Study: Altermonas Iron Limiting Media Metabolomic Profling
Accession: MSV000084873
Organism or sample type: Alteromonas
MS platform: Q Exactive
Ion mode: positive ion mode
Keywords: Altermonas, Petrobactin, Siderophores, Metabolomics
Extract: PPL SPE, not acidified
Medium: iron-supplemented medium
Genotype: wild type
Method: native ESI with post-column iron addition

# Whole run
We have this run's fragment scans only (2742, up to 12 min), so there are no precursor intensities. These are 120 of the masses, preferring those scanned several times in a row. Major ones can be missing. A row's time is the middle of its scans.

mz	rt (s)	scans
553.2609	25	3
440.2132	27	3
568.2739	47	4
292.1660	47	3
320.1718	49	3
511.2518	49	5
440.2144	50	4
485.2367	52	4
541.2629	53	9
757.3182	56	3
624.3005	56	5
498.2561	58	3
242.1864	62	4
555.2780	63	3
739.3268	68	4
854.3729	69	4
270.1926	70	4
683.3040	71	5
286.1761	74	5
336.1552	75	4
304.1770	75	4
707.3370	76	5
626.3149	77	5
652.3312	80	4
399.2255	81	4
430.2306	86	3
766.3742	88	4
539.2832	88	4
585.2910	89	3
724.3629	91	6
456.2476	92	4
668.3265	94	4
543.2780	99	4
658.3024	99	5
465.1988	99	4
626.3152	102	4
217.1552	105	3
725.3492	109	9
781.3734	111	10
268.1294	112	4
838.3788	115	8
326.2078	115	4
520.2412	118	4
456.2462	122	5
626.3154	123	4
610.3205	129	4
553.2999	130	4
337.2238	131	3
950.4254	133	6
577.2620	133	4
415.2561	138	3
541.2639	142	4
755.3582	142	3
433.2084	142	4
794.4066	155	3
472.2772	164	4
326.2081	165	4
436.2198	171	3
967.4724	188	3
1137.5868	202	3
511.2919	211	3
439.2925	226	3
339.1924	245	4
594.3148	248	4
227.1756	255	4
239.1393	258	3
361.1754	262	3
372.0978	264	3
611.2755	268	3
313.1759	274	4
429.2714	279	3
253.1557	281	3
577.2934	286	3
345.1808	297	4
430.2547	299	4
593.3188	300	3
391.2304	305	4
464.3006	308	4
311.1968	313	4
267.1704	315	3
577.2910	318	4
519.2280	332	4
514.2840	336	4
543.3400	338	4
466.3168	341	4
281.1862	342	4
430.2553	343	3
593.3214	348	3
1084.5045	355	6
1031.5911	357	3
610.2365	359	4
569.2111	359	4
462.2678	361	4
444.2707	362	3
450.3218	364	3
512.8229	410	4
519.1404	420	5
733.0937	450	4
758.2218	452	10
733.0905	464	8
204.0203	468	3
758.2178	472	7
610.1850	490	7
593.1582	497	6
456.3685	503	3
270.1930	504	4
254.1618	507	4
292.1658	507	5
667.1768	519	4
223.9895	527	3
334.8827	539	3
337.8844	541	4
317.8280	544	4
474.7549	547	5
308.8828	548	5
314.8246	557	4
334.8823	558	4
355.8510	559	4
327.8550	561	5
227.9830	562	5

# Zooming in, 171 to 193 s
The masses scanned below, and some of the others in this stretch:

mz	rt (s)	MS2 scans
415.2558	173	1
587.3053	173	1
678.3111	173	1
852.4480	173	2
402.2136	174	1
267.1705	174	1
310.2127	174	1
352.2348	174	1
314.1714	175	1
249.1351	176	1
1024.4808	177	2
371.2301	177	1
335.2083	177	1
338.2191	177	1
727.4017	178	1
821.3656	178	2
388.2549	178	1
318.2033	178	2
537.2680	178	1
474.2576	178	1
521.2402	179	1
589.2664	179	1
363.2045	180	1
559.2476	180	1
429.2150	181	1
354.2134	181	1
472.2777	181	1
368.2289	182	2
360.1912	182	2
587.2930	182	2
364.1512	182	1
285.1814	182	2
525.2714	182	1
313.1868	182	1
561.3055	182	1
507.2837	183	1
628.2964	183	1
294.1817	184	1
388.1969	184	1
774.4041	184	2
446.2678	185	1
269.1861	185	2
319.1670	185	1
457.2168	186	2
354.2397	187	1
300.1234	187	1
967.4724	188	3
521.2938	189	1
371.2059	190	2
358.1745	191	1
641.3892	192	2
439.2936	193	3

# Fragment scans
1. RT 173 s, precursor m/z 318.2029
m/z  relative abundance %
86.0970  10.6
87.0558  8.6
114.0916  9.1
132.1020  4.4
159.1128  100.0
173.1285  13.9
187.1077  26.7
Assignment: Ion C14H28N3O5+, likely [M+H]+ of C14H27N3O5; structure open. (p = 0.99).
Possible structures for C14H27N3O5 [M+H]+ (probability):
  Ser-Val-Leu, CC(C)CC(NC(=O)C(NC(=O)C(N)CO)C(C)C)C(=O)O, p=25%
  Ser-Val-Ile, CCC(C)C(NC(=O)C(NC(=O)C(N)CO)C(C)C)C(=O)O, p=12%
  something else, p=63%
Peak assignments:
  86.0970: C5H12N+
  87.0558: C3H7N2O+
  114.0916: C6H12NO+
  132.1020: C6H14NO2+
  159.1128: C7H15N2O2+
  173.1285: C8H17N2O2+
  187.1077: C8H15N2O3+

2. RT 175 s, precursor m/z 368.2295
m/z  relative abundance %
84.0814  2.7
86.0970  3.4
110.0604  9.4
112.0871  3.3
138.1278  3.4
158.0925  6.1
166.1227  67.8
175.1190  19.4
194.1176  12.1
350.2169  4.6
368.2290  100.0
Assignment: Tentative formulas, best first: C17H30N5O4+, score 0.71; C16H34NO8+, score 0.28. Top candidate: [M+H]+ of C17H29N5O4. Assuming C17H30N5O4+: fragment formulas: 194.1176 C11H16NO2+, 175.1190 C6H15N4O2+, 166.1227 C10H16NO+, 158.0925 C6H12N3O2+, 138.1278 C9H16N+, 112.0871 C5H10N3+, 110.0604 C6H8NO+, 86.0970 C5H12N+, 84.0814 C5H10N+.

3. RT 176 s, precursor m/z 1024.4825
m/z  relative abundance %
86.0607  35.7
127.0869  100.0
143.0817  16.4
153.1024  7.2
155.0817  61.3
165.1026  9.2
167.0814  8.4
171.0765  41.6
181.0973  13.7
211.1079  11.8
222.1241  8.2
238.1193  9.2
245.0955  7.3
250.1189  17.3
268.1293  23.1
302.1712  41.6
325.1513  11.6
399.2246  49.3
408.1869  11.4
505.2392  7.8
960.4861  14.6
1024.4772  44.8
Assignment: Low-mass fragments fit 171.0765 C7H11N2O3+, 167.0814 C8H11N2O2+, 165.1026 C9H13N2O+, 155.0817 C7H11N2O2+, 153.1024 C8H13N2O+, 143.0817 C6H11N2O2+, 127.0869 C6H11N2O+, 86.0607 C4H8NO+.

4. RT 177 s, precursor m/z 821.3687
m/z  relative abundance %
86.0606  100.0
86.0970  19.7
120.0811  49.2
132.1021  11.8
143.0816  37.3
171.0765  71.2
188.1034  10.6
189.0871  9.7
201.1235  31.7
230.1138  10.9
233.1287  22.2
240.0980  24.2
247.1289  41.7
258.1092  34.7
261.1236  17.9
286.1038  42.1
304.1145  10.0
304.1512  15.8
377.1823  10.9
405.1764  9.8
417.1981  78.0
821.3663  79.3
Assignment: Low-mass fragments fit 171.0765 C7H11N2O3+, 143.0816 C6H11N2O2+, 132.1021 C6H14NO2+, 120.0811 C8H10N+, 86.0970 C5H12N+, 86.0606 C4H8NO+. Often a marker: 120.0811 (phenylalanine immonium), 86.0970 (leucine or isoleucine immonium); isomers are possible.

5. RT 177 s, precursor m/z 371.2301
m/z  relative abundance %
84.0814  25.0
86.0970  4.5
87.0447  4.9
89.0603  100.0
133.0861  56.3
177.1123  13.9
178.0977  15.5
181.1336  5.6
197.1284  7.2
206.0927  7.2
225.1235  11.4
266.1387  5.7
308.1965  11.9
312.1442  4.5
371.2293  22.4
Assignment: Low-mass fragments fit 133.0861 C6H13O3+, 89.0603 C4H9O2+, 84.0814 C5H10N+. Often a marker: 133.0861 (polyethylene glycol unit), 89.0603 (polyethylene glycol unit), 84.0814 (lysine or pipecolate immonium); isomers are possible.

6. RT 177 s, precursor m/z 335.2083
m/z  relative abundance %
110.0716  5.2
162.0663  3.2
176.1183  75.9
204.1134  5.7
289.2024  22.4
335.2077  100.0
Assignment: The ion is C17H27N4O3+. May be an in-source fragment. (p = 0.95).
Peak assignments:
  110.0716: C5H8N3+
  162.0663: C8H8N3O+
  176.1183: C10H14N3+
  204.1134: C11H14N3O+
  289.2024: C16H25N4O+
  335.2077: C17H27N4O3+ precursor

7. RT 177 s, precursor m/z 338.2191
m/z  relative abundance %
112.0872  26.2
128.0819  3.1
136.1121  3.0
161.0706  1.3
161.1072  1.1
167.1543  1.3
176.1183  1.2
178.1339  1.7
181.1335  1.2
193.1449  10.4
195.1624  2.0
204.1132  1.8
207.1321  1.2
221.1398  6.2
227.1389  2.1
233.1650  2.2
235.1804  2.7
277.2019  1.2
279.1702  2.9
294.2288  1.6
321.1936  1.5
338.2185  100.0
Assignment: Ion C16H28N5O3+, likely [M+H]+ of C16H27N5O3; structure open. (p = 0.81).
Possible structures for C16H27N5O3 [M+H]+ (probability):
  CC(C)C(NC(=O)C1CCCC(C2=CCN(C(=N)N)C2)N1)C(=O)O (in silico), p=10%
  something else, p=90%
Peak assignments:
  112.0872: C5H10N3+
  128.0819: C5H10N3O+
  136.1121: C9H14N+
  161.0706: C9H9N2O+
  161.1072: C10H13N2+
  167.1543: C10H19N2+
  176.1183: C10H14N3+
  178.1339: C10H16N3+
  181.1335: C10H17N2O+
  193.1449: C10H17N4+
  204.1132: C11H14N3O+
  227.1389: C11H19N2O3+
  233.1650: C14H21N2O+
  235.1804: C14H23N2O+
  277.2019: C15H25N4O+
  279.1702: C15H23N2O3+
  294.2288: C15H28N5O+
  321.1936: C16H25N4O3+
  338.2185: C16H28N5O3+ precursor

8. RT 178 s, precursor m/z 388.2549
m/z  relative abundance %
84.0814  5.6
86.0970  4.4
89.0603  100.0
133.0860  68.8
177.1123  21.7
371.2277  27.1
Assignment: Likely Octaethylene glycol, OCCOCCOCCOCCOCCOCCOCCOCCO (C16H34O9, [M+NH4]+). (p = 0.90).
Possible structures for C16H34O9 [M+NH4]+ (probability):
  Octaethylene glycol, OCCOCCOCCOCCOCCOCCOCCOCCO, p=90%
  something else, p=10%
Peak assignments:
  89.0603: C4H9O2+
  133.0860: C6H13O3+
  177.1123: C8H17O4+
  371.2277: C16H35O9+

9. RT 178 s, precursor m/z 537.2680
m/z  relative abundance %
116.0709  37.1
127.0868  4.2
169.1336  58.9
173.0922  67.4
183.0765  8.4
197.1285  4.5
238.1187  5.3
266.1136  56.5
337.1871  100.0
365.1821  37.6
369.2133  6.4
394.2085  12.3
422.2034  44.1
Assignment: Ion C24H37N6O8+, likely [M+H]+ of C24H36N6O8; structure open. (p = 0.97).
Possible structures for C24H36N6O8 [M+H]+ (probability):
  CC(C)C(NC(=O)C1CCCN1C(=O)CNC(=O)C1CCC(=O)N1)C(=O)NCC(=O)N1CCCC1C(=O)O (in silico), p=15%
  something else, p=85%
Peak assignments:
  116.0709: C5H10NO2+
  127.0868: C6H11N2O+
  169.1336: C9H17N2O+
  173.0922: C7H13N2O3+
  183.0765: C8H11N2O3+
  197.1285: C10H17N2O2+
  238.1187: C11H16N3O3+
  266.1136: C12H16N3O4+
  365.1821: C17H25N4O5+
  369.2133: C17H29N4O5+
  394.2085: C18H28N5O5+
  422.2034: C19H28N5O6+

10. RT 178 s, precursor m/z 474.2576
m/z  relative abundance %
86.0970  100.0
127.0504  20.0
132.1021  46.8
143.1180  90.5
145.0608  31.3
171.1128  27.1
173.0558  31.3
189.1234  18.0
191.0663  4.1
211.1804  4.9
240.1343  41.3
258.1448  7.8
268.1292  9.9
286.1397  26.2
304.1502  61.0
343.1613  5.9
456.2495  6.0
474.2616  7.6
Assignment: Ion C20H36N5O8+, likely [M+H]+ of C20H35N5O8; structure open. (p = 0.99).
Peak assignments:
  86.0970: C5H12N+
  127.0504: C5H7N2O2+
  132.1021: C6H14NO2+
  143.1180: C7H15N2O+
  145.0608: C5H9N2O3+
  171.1128: C8H15N2O2+
  173.0558: C6H9N2O4+
  189.1234: C8H17N2O3+
  191.0663: C6H11N2O5+
  211.1804: C12H23N2O+
  240.1343: C11H18N3O3+
  258.1448: C11H20N3O4+
  268.1292: C12H18N3O4+
  286.1397: C12H20N3O5+
  304.1502: C12H22N3O6+
  343.1613: C14H23N4O6+
  474.2616: C20H36N5O8+ precursor

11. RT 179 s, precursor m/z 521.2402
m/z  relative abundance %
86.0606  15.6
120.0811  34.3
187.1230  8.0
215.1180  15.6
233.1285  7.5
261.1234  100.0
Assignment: The ion is C28H33N4O6+. (p = 1.00). Likely class: Carboxylic acids and derivatives.
Peak assignments:
  86.0606: C4H8NO+
  120.0811: C8H10N+
  187.1230: C12H15N2+
  215.1180: C13H15N2O+
  233.1285: C13H17N2O2+
  261.1234: C14H17N2O3+

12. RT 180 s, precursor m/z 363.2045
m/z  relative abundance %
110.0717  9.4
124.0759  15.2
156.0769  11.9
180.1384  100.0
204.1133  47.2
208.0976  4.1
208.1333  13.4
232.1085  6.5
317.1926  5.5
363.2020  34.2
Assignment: Low-mass fragments fit 156.0769 C6H10N3O2+, 124.0759 C7H10NO+, 110.0717 C5H8N3+.

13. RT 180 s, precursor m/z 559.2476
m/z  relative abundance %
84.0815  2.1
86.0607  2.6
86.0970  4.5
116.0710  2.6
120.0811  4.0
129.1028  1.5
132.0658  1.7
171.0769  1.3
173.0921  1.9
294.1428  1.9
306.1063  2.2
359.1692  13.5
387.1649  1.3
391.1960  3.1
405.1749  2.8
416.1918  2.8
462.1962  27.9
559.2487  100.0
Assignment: Ion C24H36N6NaO8+, likely [M+Na]+ of C24H36N6O8; structure open. This ion alone may not settle the call. (p = 0.87).
Peak assignments:
  84.0815: C5H10N+
  86.0607: C4H8NO+
  86.0970: C5H12N+
  116.0710: C5H10NO2+
  120.0811: C8H10N+
  129.1028: C6H13N2O+
  132.0658: C5H10NO3+
  171.0769: C7H11N2O3+
  173.0921: C7H13N2O3+
  294.1428: C12H21N3NaO4+
  306.1063: C12H17N3NaO5+
  387.1649: C17H24N4NaO5+
  391.1960: C17H28N4NaO5+
  405.1749: C17H26N4NaO6+
  462.1962: C19H29N5NaO7+
  559.2487: C24H36N6NaO8+ precursor

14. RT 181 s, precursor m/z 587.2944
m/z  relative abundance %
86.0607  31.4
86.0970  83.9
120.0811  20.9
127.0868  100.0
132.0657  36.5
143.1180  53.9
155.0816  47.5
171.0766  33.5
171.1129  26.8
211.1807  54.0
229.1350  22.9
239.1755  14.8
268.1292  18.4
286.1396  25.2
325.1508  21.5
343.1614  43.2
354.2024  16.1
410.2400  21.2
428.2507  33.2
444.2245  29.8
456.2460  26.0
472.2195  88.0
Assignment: Low-mass fragments fit 171.1129 C8H15N2O2+, 171.0766 C7H11N2O3+, 155.0816 C7H11N2O2+, 143.1180 C7H15N2O+, 132.0657 C5H10NO3+, 127.0868 C6H11N2O+, 120.0811 C8H10N+, 86.0970 C5H12N+, 86.0607 C4H8NO+. Often a marker: 120.0811 (phenylalanine immonium), 86.0970 (leucine or isoleucine immonium); isomers are possible.

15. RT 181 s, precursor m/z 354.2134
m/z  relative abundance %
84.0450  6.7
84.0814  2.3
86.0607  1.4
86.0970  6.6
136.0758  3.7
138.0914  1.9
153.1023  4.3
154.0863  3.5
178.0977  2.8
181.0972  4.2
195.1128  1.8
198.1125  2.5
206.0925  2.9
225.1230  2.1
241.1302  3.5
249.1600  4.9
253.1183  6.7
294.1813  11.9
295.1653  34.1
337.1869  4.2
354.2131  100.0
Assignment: Ion C16H28N5O4+, likely [M+H]+ of C16H27N5O4; structure open. (p = 0.87).
Peak assignments:
  84.0450: C4H6NO+
  84.0814: C5H10N+
  86.0607: C4H8NO+
  86.0970: C5H12N+
  136.0758: C8H10NO+
  138.0914: C8H12NO+
  153.1023: C8H13N2O+
  154.0863: C8H12NO2+
  178.0977: C9H12N3O+
  181.0972: C9H13N2O2+
  195.1128: C10H15N2O2+
  198.1125: C10H16NO3+
  206.0925: C10H12N3O2+
  225.1230: C11H17N2O3+
  241.1302: C10H17N4O3+
  249.1600: C14H21N2O2+
  253.1183: C12H17N2O4+
  294.1813: C15H24N3O3+
  295.1653: C15H23N2O4+
  337.1869: C16H25N4O4+
  354.2131: C16H28N5O4+ precursor

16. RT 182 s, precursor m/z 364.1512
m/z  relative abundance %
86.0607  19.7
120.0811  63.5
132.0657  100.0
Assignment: Ion C17H22N3O6+, likely [M+H]+ of C17H21N3O6; structure open. (p = 0.94).
Possible structures for C17H21N3O6 [M+H]+ (probability):
  O=CNCC(=O)NC(Cc1ccccc1)C(=O)N1CC(O)CC1C(=O)O (in silico), p=14%
  O=CNC(Cc1ccccc1)C(=O)NCC(=O)N1CC(O)CC1C(=O)O (in silico), p=3%
  something else, p=83%
Peak assignments:
  86.0607: C4H8NO+
  120.0811: C8H10N+
  132.0657: C5H10NO3+

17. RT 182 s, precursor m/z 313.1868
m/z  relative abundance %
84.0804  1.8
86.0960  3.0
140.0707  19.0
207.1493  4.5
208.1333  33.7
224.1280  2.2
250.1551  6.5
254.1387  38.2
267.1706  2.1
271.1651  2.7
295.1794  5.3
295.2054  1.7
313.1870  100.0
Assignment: Ion C14H25N4O4+, likely [M+H]+ of C14H24N4O4; structure open. (p = 0.87).
Peak assignments:
  84.0804: C5H10N+
  86.0960: C5H12N+
  140.0707: C7H10NO2+
  207.1493: C12H19N2O+
  208.1333: C12H18NO2+
  224.1280: C12H18NO3+
  250.1551: C13H20N3O2+
  254.1387: C13H20NO4+
  271.1651: C13H23N2O4+
  313.1870: C14H25N4O4+ precursor

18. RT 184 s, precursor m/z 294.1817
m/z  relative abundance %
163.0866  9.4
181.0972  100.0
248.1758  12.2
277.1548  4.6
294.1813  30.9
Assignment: The ion is C15H24N3O3+. (p = 0.98).
Peak assignments:
  163.0866: C9H11N2O+
  181.0972: C9H13N2O2+
  248.1758: C14H22N3O+
  277.1548: C15H21N2O3+
  294.1813: C15H24N3O3+ precursor

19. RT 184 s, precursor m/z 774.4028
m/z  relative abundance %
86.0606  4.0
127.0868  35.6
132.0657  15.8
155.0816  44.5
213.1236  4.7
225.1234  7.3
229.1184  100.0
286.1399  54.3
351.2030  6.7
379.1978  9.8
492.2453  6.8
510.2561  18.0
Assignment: Low-mass fragments fit 155.0816 C7H11N2O2+, 132.0657 C5H10NO3+, 127.0868 C6H11N2O+.

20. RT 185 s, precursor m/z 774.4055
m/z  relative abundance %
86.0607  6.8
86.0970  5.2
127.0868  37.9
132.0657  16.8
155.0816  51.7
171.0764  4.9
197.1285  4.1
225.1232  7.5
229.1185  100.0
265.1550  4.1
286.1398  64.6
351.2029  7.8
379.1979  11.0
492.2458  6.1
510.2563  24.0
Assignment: Low-mass fragments fit 155.0816 C7H11N2O2+, 132.0657 C5H10NO3+, 127.0868 C6H11N2O+, 86.0970 C5H12N+, 86.0607 C4H8NO+.

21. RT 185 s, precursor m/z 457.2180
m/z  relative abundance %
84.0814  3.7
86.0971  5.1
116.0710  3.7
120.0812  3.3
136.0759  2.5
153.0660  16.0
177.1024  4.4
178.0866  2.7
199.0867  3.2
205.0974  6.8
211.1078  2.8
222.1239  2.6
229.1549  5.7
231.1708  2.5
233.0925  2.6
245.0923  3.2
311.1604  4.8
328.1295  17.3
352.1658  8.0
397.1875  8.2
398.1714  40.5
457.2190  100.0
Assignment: Losses from the precursor: C6H10O4 to 311.1604. Low-mass fragments fit 153.0660 C7H9N2O2+, 136.0759 C8H10NO+, 120.0812 C8H10N+, 116.0710 C5H10NO2+, 86.0971 C5H12N+, 84.0814 C5H10N+.

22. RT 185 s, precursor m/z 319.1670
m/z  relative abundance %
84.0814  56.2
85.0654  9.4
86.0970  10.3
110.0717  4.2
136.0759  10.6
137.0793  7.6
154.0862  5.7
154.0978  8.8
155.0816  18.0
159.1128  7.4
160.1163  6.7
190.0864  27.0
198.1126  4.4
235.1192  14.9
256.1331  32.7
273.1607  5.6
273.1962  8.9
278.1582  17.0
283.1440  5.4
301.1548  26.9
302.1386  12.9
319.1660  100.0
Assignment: Ion C17H23N2O4+, likely [M+H]+ of C17H22N2O4; structure open. (p = 0.72).
Peak assignments:
  84.0814: C5H10N+
  85.0654: C5H9O+
  86.0970: C5H12N+
  136.0759: C8H10NO+
  154.0862: C8H12NO2+
  155.0816: C7H11N2O2+
  159.1128: C7H15N2O2+
  190.0864: C11H12NO2+
  198.1126: C10H16NO3+
  256.1331: C16H18NO2+
  273.1607: C16H21N2O2+
  283.1440: C17H19N2O2+
  301.1548: C17H21N2O3+
  302.1386: C17H20NO4+
  319.1660: C17H23N2O4+ precursor

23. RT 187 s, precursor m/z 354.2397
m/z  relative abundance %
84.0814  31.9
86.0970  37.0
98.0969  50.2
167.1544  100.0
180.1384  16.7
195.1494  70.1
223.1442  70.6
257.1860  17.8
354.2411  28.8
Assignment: Ion C18H32N3O4+, likely [M+H]+ of C18H31N3O4; structure open. (p = 0.91).
Peak assignments:
  84.0814: C5H10N+
  86.0970: C5H12N+
  98.0969: C6H12N+
  167.1544: C10H19N2+
  180.1384: C11H18NO+
  195.1494: C11H19N2O+
  223.1442: C12H19N2O2+
  257.1860: C13H25N2O3+
  354.2411: C18H32N3O4+ precursor

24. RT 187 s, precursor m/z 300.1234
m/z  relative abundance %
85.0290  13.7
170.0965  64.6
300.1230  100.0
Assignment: The ion is C17H18NO4+. (p = 0.99).
Possible structures for C17H17NO4 [M+H]+ (probability):
  2-(N-phenylanilino)pentanedioic acid, O=C(O)CCC(C(=O)O)N(c1ccccc1)c1ccccc1, p=10%
  something else, p=90%
Peak assignments:
  85.0290: C4H5O2+
  170.0965: C12H12N+
  300.1230: C17H18NO4+ precursor

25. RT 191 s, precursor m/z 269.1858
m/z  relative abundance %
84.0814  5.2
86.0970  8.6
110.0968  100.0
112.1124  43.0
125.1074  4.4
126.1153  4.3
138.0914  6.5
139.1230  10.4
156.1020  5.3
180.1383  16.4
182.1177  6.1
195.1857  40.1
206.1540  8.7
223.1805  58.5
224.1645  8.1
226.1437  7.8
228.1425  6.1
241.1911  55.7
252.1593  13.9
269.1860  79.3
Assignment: The ion is C14H25N2O3+. (p = 0.98). Likely class: Carboxylic acids and derivatives.
Peak assignments:
  84.0814: C5H10N+
  86.0970: C5H12N+
  110.0968: C7H12N+
  112.1124: C7H14N+
  125.1074: C7H13N2+
  138.0914: C8H12NO+
  139.1230: C8H15N2+
  156.1020: C8H14NO2+
  180.1383: C11H18NO+
  182.1177: C10H16NO2+
  195.1857: C12H23N2+
  206.1540: C13H20NO+
  223.1805: C13H23N2O+
  224.1645: C13H22NO2+
  226.1437: C12H20NO3+
  241.1911: C13H25N2O2+
  252.1593: C14H22NO3+
  269.1860: C14H25N2O3+ precursor

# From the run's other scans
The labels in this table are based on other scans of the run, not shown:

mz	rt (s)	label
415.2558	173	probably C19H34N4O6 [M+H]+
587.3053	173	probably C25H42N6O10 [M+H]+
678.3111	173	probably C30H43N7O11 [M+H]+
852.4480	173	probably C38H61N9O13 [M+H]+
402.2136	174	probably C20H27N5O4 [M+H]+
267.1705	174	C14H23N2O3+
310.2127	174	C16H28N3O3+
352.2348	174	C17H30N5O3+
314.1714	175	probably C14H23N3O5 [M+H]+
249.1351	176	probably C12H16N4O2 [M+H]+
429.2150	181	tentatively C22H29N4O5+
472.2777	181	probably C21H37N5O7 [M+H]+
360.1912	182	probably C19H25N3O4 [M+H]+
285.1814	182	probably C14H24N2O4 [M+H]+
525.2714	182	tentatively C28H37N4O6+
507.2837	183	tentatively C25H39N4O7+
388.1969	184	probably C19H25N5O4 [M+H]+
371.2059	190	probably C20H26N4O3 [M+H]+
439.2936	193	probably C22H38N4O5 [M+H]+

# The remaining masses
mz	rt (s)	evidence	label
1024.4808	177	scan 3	no label
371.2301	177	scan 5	no label
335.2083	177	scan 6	probably C17H27N4O3+
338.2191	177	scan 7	probably C16H27N5O3 [M+H]+
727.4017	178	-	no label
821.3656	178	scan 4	no label
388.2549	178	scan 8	likely Octaethylene glycol, C16H34O9 [M+NH4]+, usually a lab contaminant
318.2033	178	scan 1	probably C14H27N3O5 [M+H]+
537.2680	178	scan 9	probably C24H36N6O8 [M+H]+
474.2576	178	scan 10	probably C20H35N5O8 [M+H]+
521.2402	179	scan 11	C28H33N4O6+
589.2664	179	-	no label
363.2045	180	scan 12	no label
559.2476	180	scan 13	probably C24H36N6O8 [M+Na]+
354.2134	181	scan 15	probably C16H27N5O4 [M+H]+
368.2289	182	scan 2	no label
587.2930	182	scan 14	no label
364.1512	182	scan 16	probably C17H21N3O6 [M+H]+
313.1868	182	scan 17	probably C14H24N4O4 [M+H]+
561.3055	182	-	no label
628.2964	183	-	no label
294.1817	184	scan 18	C15H24N3O3+
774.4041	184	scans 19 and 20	no label
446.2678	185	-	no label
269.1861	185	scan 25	C14H25N2O3+
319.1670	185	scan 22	probably C17H22N2O4 [M+H]+
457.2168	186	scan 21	no label
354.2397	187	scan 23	probably C18H31N3O4 [M+H]+
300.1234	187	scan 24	C17H18NO4+
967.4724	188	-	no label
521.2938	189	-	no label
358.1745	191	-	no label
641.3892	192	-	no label